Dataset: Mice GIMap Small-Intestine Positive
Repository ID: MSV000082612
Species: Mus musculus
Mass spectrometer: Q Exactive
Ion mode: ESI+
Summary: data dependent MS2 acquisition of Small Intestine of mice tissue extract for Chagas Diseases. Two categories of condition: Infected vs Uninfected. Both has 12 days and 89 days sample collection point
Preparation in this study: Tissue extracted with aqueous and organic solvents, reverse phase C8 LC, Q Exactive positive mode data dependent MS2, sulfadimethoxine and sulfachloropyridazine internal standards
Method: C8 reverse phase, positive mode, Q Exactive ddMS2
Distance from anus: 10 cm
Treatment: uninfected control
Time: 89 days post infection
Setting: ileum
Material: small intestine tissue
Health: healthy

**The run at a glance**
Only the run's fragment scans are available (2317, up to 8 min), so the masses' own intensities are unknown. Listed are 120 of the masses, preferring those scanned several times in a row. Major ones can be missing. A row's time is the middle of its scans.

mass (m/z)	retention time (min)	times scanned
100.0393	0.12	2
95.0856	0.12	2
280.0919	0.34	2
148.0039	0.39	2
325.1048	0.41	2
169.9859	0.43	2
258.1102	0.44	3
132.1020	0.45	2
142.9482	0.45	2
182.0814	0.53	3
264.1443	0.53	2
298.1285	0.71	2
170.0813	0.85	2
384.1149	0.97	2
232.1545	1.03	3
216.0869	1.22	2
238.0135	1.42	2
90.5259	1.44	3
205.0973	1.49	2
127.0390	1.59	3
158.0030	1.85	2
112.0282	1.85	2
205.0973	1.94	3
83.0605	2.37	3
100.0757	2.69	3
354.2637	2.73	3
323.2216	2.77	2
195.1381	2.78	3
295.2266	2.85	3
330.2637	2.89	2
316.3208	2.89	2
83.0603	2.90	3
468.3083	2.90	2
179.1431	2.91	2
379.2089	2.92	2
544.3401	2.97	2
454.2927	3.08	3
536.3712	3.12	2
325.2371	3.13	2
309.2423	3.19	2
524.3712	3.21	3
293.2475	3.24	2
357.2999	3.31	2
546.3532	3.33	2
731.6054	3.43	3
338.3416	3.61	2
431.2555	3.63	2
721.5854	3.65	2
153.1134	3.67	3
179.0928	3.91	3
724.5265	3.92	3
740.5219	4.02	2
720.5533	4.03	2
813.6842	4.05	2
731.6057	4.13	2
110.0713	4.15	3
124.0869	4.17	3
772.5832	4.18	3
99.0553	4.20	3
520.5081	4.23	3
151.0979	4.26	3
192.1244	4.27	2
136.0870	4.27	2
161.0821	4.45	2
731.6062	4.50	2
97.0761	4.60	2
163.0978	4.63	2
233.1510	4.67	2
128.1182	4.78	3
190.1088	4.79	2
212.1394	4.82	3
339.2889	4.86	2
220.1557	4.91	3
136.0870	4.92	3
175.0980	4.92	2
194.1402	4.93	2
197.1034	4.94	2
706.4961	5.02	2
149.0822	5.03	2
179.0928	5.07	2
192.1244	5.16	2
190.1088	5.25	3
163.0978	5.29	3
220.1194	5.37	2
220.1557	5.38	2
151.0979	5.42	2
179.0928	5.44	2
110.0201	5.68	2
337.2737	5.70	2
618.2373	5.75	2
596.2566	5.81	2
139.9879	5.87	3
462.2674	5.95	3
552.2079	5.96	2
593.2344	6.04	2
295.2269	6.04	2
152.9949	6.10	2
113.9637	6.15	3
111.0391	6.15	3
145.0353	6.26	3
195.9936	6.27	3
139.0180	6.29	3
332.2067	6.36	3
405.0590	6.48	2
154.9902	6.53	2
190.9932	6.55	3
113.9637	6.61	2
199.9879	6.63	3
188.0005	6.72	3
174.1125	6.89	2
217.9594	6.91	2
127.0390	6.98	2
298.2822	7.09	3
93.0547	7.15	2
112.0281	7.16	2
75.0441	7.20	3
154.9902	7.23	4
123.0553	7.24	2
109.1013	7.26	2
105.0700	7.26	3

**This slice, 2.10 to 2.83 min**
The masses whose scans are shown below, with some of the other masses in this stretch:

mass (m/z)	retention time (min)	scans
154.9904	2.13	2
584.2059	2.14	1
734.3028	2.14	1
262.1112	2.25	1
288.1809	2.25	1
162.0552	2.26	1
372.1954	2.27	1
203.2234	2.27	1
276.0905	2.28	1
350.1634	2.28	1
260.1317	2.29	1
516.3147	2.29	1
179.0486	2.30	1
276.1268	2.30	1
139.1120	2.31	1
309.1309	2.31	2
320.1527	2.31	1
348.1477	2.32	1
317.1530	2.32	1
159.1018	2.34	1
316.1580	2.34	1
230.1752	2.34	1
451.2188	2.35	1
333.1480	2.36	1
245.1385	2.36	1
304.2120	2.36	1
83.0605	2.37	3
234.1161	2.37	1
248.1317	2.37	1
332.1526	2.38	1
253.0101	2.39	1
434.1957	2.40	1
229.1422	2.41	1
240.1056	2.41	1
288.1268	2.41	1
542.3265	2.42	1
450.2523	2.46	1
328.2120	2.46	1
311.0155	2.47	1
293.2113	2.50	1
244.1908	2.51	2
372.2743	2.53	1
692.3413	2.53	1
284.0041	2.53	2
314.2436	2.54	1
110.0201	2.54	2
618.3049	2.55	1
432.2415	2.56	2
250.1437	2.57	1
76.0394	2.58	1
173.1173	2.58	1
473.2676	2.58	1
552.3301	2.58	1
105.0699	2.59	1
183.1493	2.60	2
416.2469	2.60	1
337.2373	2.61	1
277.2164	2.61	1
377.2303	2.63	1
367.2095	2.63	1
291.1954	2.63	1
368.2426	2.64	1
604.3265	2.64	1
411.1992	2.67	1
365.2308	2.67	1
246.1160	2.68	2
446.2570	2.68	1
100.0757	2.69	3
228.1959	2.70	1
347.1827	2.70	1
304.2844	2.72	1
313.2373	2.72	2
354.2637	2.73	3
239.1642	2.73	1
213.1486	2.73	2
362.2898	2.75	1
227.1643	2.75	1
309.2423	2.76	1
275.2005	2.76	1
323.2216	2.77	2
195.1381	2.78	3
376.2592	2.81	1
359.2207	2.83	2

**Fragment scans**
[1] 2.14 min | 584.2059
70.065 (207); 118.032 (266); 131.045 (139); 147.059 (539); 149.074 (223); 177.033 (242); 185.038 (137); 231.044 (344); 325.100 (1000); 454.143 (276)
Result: Ion C21H38N5O10S2+, likely [M+H]+ of C21H37N5O10S2; structure open.
Chance of each structure for C21H37N5O10S2 [M+H]+:
- CC(C)(CO)C(O)C(=O)NCCC(=O)NCCSSCC(NC(=O)CCC(N)C(=O)O)C(=O)NCC(=O)O (in silico) (23%)
- other (77%)
Fragment ions:
- 70.065 C4H8N+
- 118.032 C4H8NOS+
- 131.045 C4H7N2O3+
- 147.059 C5H11N2OS+
- 149.074 C5H13N2OS+
- 454.143 C15H28N5O7S2+

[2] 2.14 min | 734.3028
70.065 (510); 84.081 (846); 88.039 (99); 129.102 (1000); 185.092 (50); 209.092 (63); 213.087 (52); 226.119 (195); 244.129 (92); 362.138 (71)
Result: Ion formula C29H48N7O13S+; adduct and structure open.
Fragment ions:
- 70.065 C4H8N+
- 84.081 C5H10N+
- 88.039 C3H6NO2+
- 129.102 C6H13N2O+
- 185.092 C8H13N2O3+
- 209.092 C10H13N2O3+
- 213.087 C9H13N2O4+
- 226.119 C10H16N3O3+
- 244.129 C10H18N3O4+

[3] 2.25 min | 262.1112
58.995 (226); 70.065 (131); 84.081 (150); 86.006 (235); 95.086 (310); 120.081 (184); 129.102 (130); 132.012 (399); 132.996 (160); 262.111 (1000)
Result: Ion C11H20NO4S+, likely [M+H]+ of C11H19NO4S; structure open. Class: Carboxylic acids and derivatives.
Chance of each structure for C11H19NO4S [M+H]+:
- O=C(O)CCCCCCC1NC(C(=O)O)CS1 (in silico) (18%)
- other (82%)
Fragment ions:
- 58.995 C2H3S+
- 70.065 C4H8N+
- 84.081 C5H10N+
- 86.006 C3H4NS+
- 95.086 C7H11+
- 120.081 C8H10N+
- 132.012 C4H6NO2S+
- 132.996 C4H5O3S+
- 262.111 C11H20NO4S+ precursor

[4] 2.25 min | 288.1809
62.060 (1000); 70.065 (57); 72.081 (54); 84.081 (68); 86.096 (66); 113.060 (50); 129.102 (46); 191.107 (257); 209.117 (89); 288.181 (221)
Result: Ion formula probably C14H26NO5+. This ion alone may not settle the call.
Fragment ions:
- 62.060 C2H8NO+
- 70.065 C4H8N+
- 72.081 C4H10N+
- 84.081 C5H10N+
- 86.096 C5H12N+
- 113.060 C6H9O2+
- 191.107 C12H15O2+
- 209.117 C12H17O3+
- 288.181 C14H26NO5+ precursor

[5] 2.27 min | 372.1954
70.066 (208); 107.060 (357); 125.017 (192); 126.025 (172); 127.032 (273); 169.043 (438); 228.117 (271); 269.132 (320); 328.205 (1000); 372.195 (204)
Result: Tentative formulas, best first: C17H30N3O4S+ 0.26. Precursor loses CO2 to 328.205. Fragments with one fitting formula: 107.060 C6H7N2+.

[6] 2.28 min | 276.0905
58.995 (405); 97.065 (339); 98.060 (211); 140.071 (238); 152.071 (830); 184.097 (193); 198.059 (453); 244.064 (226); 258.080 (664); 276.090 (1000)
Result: Ion C11H18NO5S+, likely [M+H]+ of C11H17NO5S; structure open.
Fragment ions:
- 58.995 C2H3S+
- 97.065 C6H9O+
- 98.060 C5H8NO+
- 140.071 C7H10NO2+
- 152.071 C8H10NO2+
- 184.097 C9H14NO3+
- 198.059 C9H12NO2S+
- 244.064 C10H14NO4S+
- 258.080 C11H16NO4S+
- 276.090 C11H18NO5S+ precursor

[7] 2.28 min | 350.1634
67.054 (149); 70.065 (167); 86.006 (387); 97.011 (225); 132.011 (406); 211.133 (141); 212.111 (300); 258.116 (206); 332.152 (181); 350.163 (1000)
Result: Ion C15H28NO6S+, likely [M+H]+ of C15H27NO6S; structure open.
Chance of each structure for C15H27NO6S [M+H]+:
- O=C(CCCCCCCC1NC(C(=O)O)CS1)OCC(O)CO (in silico) (21%)
- other (79%)
Fragment ions:
- 67.054 C5H7+
- 70.065 C4H8N+
- 86.006 C3H4NS+
- 97.011 C5H5S+
- 132.011 C4H6NO2S+
- 211.133 C12H19O3+
- 212.111 C11H18NOS+
- 258.116 C12H20NO3S+
- 332.152 C15H26NO5S+
- 350.163 C15H28NO6S+ precursor

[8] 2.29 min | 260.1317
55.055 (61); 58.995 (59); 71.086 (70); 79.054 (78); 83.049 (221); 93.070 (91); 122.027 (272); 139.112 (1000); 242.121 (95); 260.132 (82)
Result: Ion formula probably C12H22NO3S+.
Fragment ions:
- 55.055 C4H7+
- 58.995 C2H3S+
- 71.086 C5H11+
- 79.054 C6H7+
- 83.049 C5H7O+
- 93.070 C7H9+
- 122.027 C3H8NO2S+
- 139.112 C9H15O+
- 242.121 C12H20NO2S+
- 260.132 C12H22NO3S+ precursor

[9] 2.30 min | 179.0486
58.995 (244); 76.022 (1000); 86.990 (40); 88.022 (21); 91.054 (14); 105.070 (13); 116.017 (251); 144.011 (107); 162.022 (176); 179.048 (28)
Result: Level 2: Cys-gly | C5H10N2O3S | [M+H]+ | C(N=C(O)C(N)CS)C(=O)O.
Fragment ions:
- 58.995 C2H3S+
- 76.022 C2H6NS+
- 86.990 C3H3OS+
- 116.017 C4H6NOS+
- 144.011 C5H6NO2S+
- 162.022 C5H8NO3S+
- 179.048 C5H11N2O3S+ precursor

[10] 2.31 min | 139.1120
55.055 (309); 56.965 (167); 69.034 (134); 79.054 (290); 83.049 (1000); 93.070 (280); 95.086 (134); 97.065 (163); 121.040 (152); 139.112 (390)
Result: Precursor loses C3H6 to 97.065, C2H6O to 93.070, C4H8 to 83.049. Fragments with one fitting formula: 97.065 C6H9O+, 95.086 C7H11+, 93.070 C7H9+, 83.049 C5H7O+, 79.054 C6H7+, 69.034 C4H5O+, 55.055 C4H7+.

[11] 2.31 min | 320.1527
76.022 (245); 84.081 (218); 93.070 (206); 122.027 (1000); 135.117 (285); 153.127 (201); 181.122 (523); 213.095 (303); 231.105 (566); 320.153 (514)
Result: Ion C14H26NO5S+, likely [M+H]+ of C14H25NO5S; structure open.
Chance of each structure for C14H25NO5S [M+H]+:
- NC(CSC(CC=O)CCCCCCCC(=O)O)C(=O)O (in silico) (8%)
- NC(CSCCC(=O)CCCCCCCC(=O)O)C(=O)O (in silico) (5%)
- other (87%)
Fragment ions:
- 76.022 C2H6NS+
- 84.081 C5H10N+
- 93.070 C7H9+
- 122.027 C3H8NO2S+
- 135.117 C10H15+
- 153.127 C10H17O+
- 181.122 C11H17O2+
- 213.095 C11H17O2S+
- 231.105 C11H19O3S+
- 320.153 C14H26NO5S+ precursor

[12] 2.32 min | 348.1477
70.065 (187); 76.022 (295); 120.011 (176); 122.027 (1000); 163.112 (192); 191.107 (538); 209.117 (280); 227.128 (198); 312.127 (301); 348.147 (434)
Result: Ion C15H26NO6S+, likely [M+H]+ of C15H25NO6S; structure open.
Chance of each structure for C15H25NO6S [M+H]+:
- NC(CSC(C=CCCCCCCC(=O)O)CC(=O)O)C(=O)O (in silico) (6%)
- NC(CSC1CC(=O)OC1CCCCCCCC(=O)O)C(=O)O (in silico) (4%)
- other (90%)
Fragment ions:
- 70.065 C4H8N+
- 76.022 C2H6NS+
- 120.011 C3H6NO2S+
- 122.027 C3H8NO2S+
- 163.112 C11H15O+
- 191.107 C12H15O2+
- 209.117 C12H17O3+
- 227.128 C12H19O4+
- 312.127 C15H22NO4S+
- 348.147 C15H26NO6S+ precursor

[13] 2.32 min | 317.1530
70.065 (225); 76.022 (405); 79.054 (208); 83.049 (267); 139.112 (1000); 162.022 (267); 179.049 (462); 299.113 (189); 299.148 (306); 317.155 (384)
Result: Ion C14H25N2O4S+, likely [M+H]+ of C14H24N2O4S; structure open.
Chance of each structure for C14H26N2O5S [M+H-H2O]+:
- S-(4-hydroxy-1-oxononan-3-yl)cysteinylglycine, CCCCCC(O)C(CC=O)SCC(N)C(=O)NCC(=O)O (16%)
- CCCCCC(O)C(CC=O)SCC(NC(=O)CN)C(=O)O (5%)
- other (79%)
Fragment ions:
- 70.065 C4H8N+
- 76.022 C2H6NS+
- 79.054 C6H7+
- 83.049 C5H7O+
- 139.112 C9H15O+
- 162.022 C5H8NO3S+
- 179.049 C5H11N2O3S+
- 317.155 C14H25N2O4S+ precursor

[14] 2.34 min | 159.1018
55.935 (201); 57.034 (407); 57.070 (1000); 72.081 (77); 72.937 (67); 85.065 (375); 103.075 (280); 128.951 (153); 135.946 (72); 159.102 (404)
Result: Ion formula C8H15O3+; adduct and structure open.
Chance of each structure:
- 3-oxopropyl 3-methylbutanoate, CC(C)CC(=O)OCCC=O as [M+H]+ (18%)
- 3-(3-methylbutyryl)-glycerol, CC(C)CC(=O)OCC(O)CO as [M+H-H2O]+ (7%)
- pentanoic acid 2,3-dihydroxy-propyl ester, CCCCC(=O)OCC(O)CO as [M+H-H2O]+ (5%)
- other (70%)
Fragment ions:
- 57.034 C3H5O+
- 57.070 C4H9+
- 85.065 C5H9O+
- 103.075 C5H11O2+
- 159.102 C8H15O3+ precursor

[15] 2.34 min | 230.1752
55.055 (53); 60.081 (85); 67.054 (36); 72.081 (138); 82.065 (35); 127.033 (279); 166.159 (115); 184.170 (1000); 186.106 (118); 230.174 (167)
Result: Ion C12H24NO3+, likely [M+H]+ of C12H23NO3; structure open.
Fragment ions:
- 55.055 C4H7+
- 60.081 C3H10N+
- 72.081 C4H10N+
- 166.159 C11H20N+
- 184.170 C11H22NO+
- 230.174 C12H24NO3+ precursor

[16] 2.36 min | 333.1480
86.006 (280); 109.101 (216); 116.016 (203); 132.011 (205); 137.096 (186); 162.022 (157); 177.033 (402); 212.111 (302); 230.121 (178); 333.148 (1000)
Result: Ion formula probably C14H25N2O5S+.
Fragment ions:
- 86.006 C3H4NS+
- 109.101 C8H13+
- 116.016 C4H6NOS+
- 132.011 C4H6NO2S+
- 137.096 C9H13O+
- 162.022 C5H8NO3S+
- 212.111 C11H18NOS+
- 230.121 C11H20NO2S+
- 333.148 C14H25N2O5S+ precursor

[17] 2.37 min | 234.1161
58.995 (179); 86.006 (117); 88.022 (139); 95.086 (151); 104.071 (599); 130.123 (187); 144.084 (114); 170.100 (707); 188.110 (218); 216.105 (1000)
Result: Ion C10H20NO3S+, likely [M+H]+ of C10H19NO3S; structure open. Class: Carboxylic acids and derivatives.
Chance of each structure for C10H19NO3S [M+H]+:
- CCCCCC(O)C1NC(C(=O)O)CS1 (in silico) (16%)
- CCCCC(O)CC1NC(C(=O)O)CS1 (in silico) (3%)
- other (81%)
Fragment ions:
- 58.995 C2H3S+
- 86.006 C3H4NS+
- 88.022 C3H6NS+
- 95.086 C7H11+
- 104.071 C4H10NO2+
- 130.123 C7H16NO+
- 144.084 C7H14NS+
- 170.100 C9H16NS+
- 188.110 C9H18NOS+
- 216.105 C10H18NO2S+

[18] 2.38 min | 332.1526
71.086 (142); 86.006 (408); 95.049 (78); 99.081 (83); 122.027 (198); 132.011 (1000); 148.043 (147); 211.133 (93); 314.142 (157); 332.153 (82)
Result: Ion C15H26NO5S+, likely [M+H]+ of C15H25NO5S; structure open.
Fragment ions:
- 71.086 C5H11+
- 86.006 C3H4NS+
- 95.049 C6H7O+
- 99.081 C6H11O+
- 122.027 C3H8NO2S+
- 132.011 C4H6NO2S+
- 148.043 C5H10NO2S+
- 211.133 C12H19O3+
- 314.142 C15H24NO4S+
- 332.153 C15H26NO5S+ precursor

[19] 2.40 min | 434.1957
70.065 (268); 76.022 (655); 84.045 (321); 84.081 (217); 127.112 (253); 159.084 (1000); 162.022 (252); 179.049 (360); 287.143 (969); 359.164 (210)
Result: Ion C18H32N3O7S+, likely [M+H]+ of C18H31N3O7S; structure open.
Chance of each structure for C18H31N3O7S [M+H]+:
- CCCCCC(=O)CCSCC(NC(=O)CCC(N)C(=O)O)C(=O)NCC(=O)O (in silico) (22%)
- other (78%)
Fragment ions:
- 70.065 C4H8N+
- 76.022 C2H6NS+
- 84.045 C4H6NO+
- 84.081 C5H10N+
- 127.112 C8H15O+
- 159.084 C8H15OS+
- 162.022 C5H8NO3S+
- 287.143 C13H23N2O3S+
- 359.164 C16H27N2O5S+

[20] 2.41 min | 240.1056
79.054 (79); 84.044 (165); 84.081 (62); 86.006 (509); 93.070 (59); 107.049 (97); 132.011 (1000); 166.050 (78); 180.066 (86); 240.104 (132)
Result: Ion formula probably C12H18NO2S+.
Fragment ions:
- 79.054 C6H7+
- 84.044 C4H6NO+
- 84.081 C5H10N+
- 86.006 C3H4NS+
- 93.070 C7H9+
- 107.049 C7H7O+
- 132.011 C4H6NO2S+
- 240.104 C12H18NO2S+ precursor

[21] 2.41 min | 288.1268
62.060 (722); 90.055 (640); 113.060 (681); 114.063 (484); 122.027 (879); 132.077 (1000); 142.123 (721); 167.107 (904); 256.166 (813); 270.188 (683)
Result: Fragments with one fitting formula: 142.123 C8H16NO+, 113.060 C6H9O2+, 90.055 C3H8NO2+, 62.060 C2H8NO+.

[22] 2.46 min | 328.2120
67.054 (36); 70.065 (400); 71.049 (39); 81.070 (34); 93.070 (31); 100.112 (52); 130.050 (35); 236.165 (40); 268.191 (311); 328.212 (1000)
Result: Ion formula probably C17H30NO5+.
Fragment ions:
- 67.054 C5H7+
- 70.065 C4H8N+
- 71.049 C4H7O+
- 81.070 C6H9+
- 93.070 C7H9+
- 100.112 C6H14N+
- 130.050 C5H8NO3+
- 236.165 C14H22NO2+
- 268.191 C15H26NO3+
- 328.212 C17H30NO5+ precursor

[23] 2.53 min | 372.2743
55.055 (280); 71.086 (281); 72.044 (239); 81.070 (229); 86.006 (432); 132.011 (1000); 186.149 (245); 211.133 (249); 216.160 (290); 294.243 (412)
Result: Ion formula probably C20H38NO5+. The call may need more than this one scan.
Fragment ions:
- 55.055 C4H7+
- 71.086 C5H11+
- 72.044 C3H6NO+
- 81.070 C6H9+
- 186.149 C10H20NO2+
- 211.133 C12H19O3+
- 216.160 C11H22NO3+
- 294.243 C18H32NO2+

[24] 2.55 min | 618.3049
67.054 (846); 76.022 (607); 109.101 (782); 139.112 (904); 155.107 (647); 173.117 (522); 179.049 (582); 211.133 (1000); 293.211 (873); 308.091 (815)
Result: Ion formula probably C28H48N3O10S+. The call may need more than this one scan.
Fragment ions:
- 67.054 C5H7+
- 76.022 C2H6NS+
- 109.101 C8H13+
- 139.112 C9H15O+
- 155.107 C9H15O2+
- 173.117 C9H17O3+
- 211.133 C12H19O3+
- 293.211 C18H29O3+

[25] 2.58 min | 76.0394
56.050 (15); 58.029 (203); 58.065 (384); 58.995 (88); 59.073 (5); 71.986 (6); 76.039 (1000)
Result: Ion C2H6NO2+, likely [M+H]+ of C2H5NO2; structure open.

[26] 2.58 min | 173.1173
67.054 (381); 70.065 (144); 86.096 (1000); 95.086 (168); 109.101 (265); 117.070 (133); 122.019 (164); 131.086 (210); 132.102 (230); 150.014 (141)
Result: Precursor loses CH2O2 + H2O to 109.101. Fragments with one fitting formula: 132.102 C6H14NO2+, 109.101 C8H13+, 95.086 C7H11+, 67.054 C5H7+.

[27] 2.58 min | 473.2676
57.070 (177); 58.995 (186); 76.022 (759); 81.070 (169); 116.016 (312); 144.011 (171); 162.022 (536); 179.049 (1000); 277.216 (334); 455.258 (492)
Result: Ion formula probably C23H41N2O6S+. This ion alone may not settle the call.
Fragment ions:
- 57.070 C4H9+
- 58.995 C2H3S+
- 76.022 C2H6NS+
- 81.070 C6H9+
- 116.016 C4H6NOS+
- 144.011 C5H6NO2S+
- 162.022 C5H8NO3S+
- 277.216 C18H29O2+
- 455.258 C23H39N2O5S+

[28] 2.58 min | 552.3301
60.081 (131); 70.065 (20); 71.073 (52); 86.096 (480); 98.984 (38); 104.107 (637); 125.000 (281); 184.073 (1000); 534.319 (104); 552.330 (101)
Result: Tentatively the lipid LPC 18:2;O2 (C26H50NO9P, [M+H]+).
Fragment ions:
- 60.081 C3H10N+
- 86.096 C5H12N+
- 104.107 C5H14NO+
- 125.000 C2H6O4P+
- 184.073 C5H15NO4P+
- 534.319 C26H49NO8P+
- 552.330 C26H51NO9P+ precursor

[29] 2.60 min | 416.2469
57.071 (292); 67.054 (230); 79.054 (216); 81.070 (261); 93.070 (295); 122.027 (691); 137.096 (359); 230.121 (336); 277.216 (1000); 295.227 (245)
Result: Ion formula probably C21H38NO5S+.
Chance of each structure for C21H37NO5S [M+H]+:
- CCCCCC=CC(CC(=O)CCCCCCCC(=O)O)SCC(N)C(=O)O (in silico) (11%)
- other (89%)
Fragment ions:
- 57.071 C4H9+
- 67.054 C5H7+
- 79.054 C6H7+
- 81.070 C6H9+
- 93.070 C7H9+
- 122.027 C3H8NO2S+
- 137.096 C9H13O+
- 230.121 C11H20NO2S+
- 277.216 C18H29O2+
- 295.227 C18H31O3+

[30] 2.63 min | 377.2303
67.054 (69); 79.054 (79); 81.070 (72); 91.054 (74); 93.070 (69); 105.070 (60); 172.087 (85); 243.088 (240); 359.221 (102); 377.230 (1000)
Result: Ion formula probably C20H34NaO5+. This ion alone may not settle the call.
Fragment ions:
- 67.054 C5H7+
- 79.054 C6H7+
- 81.070 C6H9+
- 91.054 C7H7+
- 93.070 C7H9+
- 105.070 C8H9+
- 172.087 C10H13NaO+•
- 359.221 C20H32NaO4+
- 377.230 C20H34NaO5+ precursor

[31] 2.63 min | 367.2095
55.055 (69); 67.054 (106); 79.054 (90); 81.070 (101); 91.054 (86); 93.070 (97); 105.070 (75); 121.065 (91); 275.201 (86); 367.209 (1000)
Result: Ion C18H32NaO6+, likely [M+Na]+ of C18H32O6; structure open.
Fragment ions:
- 55.055 C4H7+
- 67.054 C5H7+
- 79.054 C6H7+
- 81.070 C6H9+
- 91.054 C7H7+
- 93.070 C7H9+
- 105.070 C8H9+
- 121.065 C8H9O+
- 275.201 C18H27O2+
- 367.209 C18H32NaO6+ precursor

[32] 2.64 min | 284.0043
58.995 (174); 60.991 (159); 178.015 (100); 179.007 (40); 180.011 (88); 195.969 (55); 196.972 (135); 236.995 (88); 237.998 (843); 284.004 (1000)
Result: Tentative formulas, best first: C11H10NO4S2+ 0.31. Precursor loses CH2O2 to 237.998.

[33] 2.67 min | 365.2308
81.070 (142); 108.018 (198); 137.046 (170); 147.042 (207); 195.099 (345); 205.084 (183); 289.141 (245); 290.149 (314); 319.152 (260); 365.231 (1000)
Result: Ion formula probably C19H34NaO5+. This ion alone may not settle the call.
Fragment ions:
- 81.070 C6H9+
- 147.042 C7H8NaO2+
- 195.099 C9H16NaO3+
- 205.084 C10H14NaO3+
- 365.231 C19H34NaO5+ precursor

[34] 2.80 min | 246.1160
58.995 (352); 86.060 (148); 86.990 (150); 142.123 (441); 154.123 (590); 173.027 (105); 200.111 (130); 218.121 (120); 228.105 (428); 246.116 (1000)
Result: Ion formula C11H20NO3S+; adduct and structure open. Class: Carboxylic acids and derivatives.
Fragment ions:
- 58.995 C2H3S+
- 86.060 C4H8NO+
- 86.990 C3H3OS+
- 142.123 C8H16NO+
- 154.123 C9H16NO+
- 173.027 C7H9O3S+
- 200.111 C10H18NOS+
- 218.121 C10H20NO2S+
- 228.105 C11H18NO2S+
- 246.116 C11H20NO3S+ precursor

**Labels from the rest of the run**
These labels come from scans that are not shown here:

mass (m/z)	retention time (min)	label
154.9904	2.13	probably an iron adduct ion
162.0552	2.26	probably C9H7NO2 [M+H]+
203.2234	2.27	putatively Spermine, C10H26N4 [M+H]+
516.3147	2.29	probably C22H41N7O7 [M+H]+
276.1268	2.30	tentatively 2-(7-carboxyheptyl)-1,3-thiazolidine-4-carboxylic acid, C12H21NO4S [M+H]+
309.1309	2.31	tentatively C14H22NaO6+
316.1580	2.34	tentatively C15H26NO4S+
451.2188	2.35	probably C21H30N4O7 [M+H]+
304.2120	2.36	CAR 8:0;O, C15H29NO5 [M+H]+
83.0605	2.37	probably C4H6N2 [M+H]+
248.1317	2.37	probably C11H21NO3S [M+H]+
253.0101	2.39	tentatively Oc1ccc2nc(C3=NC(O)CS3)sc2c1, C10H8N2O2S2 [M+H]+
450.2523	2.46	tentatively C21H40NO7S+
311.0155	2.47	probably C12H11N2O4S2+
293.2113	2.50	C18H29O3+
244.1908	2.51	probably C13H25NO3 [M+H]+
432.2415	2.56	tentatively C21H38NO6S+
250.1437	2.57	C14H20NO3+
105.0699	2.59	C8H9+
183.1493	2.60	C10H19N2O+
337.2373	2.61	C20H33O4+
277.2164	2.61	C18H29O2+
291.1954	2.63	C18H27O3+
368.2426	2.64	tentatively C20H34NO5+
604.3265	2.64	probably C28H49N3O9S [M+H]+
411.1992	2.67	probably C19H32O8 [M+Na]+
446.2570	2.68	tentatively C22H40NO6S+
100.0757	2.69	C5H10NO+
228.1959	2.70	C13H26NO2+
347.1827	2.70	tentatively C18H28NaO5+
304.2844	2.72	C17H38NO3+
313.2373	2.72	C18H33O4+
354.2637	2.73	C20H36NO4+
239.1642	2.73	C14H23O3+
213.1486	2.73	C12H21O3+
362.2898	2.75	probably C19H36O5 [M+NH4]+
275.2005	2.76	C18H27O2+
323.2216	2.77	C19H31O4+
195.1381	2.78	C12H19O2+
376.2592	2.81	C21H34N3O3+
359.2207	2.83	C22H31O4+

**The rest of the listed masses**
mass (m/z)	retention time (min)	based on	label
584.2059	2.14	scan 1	probably C21H37N5O10S2 [M+H]+
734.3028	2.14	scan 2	C29H48N7O13S+
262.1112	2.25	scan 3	probably C11H19NO4S [M+H]+
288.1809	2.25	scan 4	tentatively C14H26NO5+
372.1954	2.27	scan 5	unknown
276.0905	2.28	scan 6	probably C11H17NO5S [M+H]+
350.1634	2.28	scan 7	probably C15H27NO6S [M+H]+
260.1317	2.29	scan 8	tentatively C12H22NO3S+
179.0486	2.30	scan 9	putatively Cys-gly, C5H10N2O3S [M+H]+
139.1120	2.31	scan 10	unknown
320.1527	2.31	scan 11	probably C14H25NO5S [M+H]+
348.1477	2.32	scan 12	probably C15H25NO6S [M+H]+
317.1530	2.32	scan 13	probably C14H24N2O4S [M+H]+
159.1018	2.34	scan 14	C8H15O3+
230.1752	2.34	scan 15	probably C12H23NO3 [M+H]+
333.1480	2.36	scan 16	tentatively C14H25N2O5S+
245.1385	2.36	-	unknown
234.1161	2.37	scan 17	probably C10H19NO3S [M+H]+
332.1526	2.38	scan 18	probably C15H25NO5S [M+H]+
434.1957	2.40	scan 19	probably C18H31N3O7S [M+H]+
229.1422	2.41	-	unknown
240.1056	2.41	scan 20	tentatively C12H18NO2S+
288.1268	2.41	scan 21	unknown
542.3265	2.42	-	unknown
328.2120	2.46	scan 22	tentatively C17H30NO5+
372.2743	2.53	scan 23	tentatively C20H38NO5+
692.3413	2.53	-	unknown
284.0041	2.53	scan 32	unknown
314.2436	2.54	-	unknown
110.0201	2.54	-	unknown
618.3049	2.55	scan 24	tentatively C28H48N3O10S+
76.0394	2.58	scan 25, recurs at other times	probably C2H5NO2 [M+H]+ (perhaps background, or a peak's tail)
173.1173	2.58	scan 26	unknown
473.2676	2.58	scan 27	tentatively C23H41N2O6S+
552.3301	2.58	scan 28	tentatively LPC 18:2;O2, C26H50NO9P [M+H]+
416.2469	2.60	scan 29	tentatively C21H38NO5S+
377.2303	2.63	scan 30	tentatively C20H34NaO5+
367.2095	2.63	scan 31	probably C18H32O6 [M+Na]+
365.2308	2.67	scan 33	tentatively C19H34NaO5+
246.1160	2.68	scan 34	C11H20NO3S+
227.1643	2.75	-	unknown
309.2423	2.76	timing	probably [M+H-2H2O]+ of the molecule that gives 362.2898 (C19H36O5)

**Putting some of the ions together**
- At 2.75 min, 2 masses probably come from one molecule, C19H36O5: 362.2898 [M+NH4]+ and 309.2423 [M+H-2H2O]+.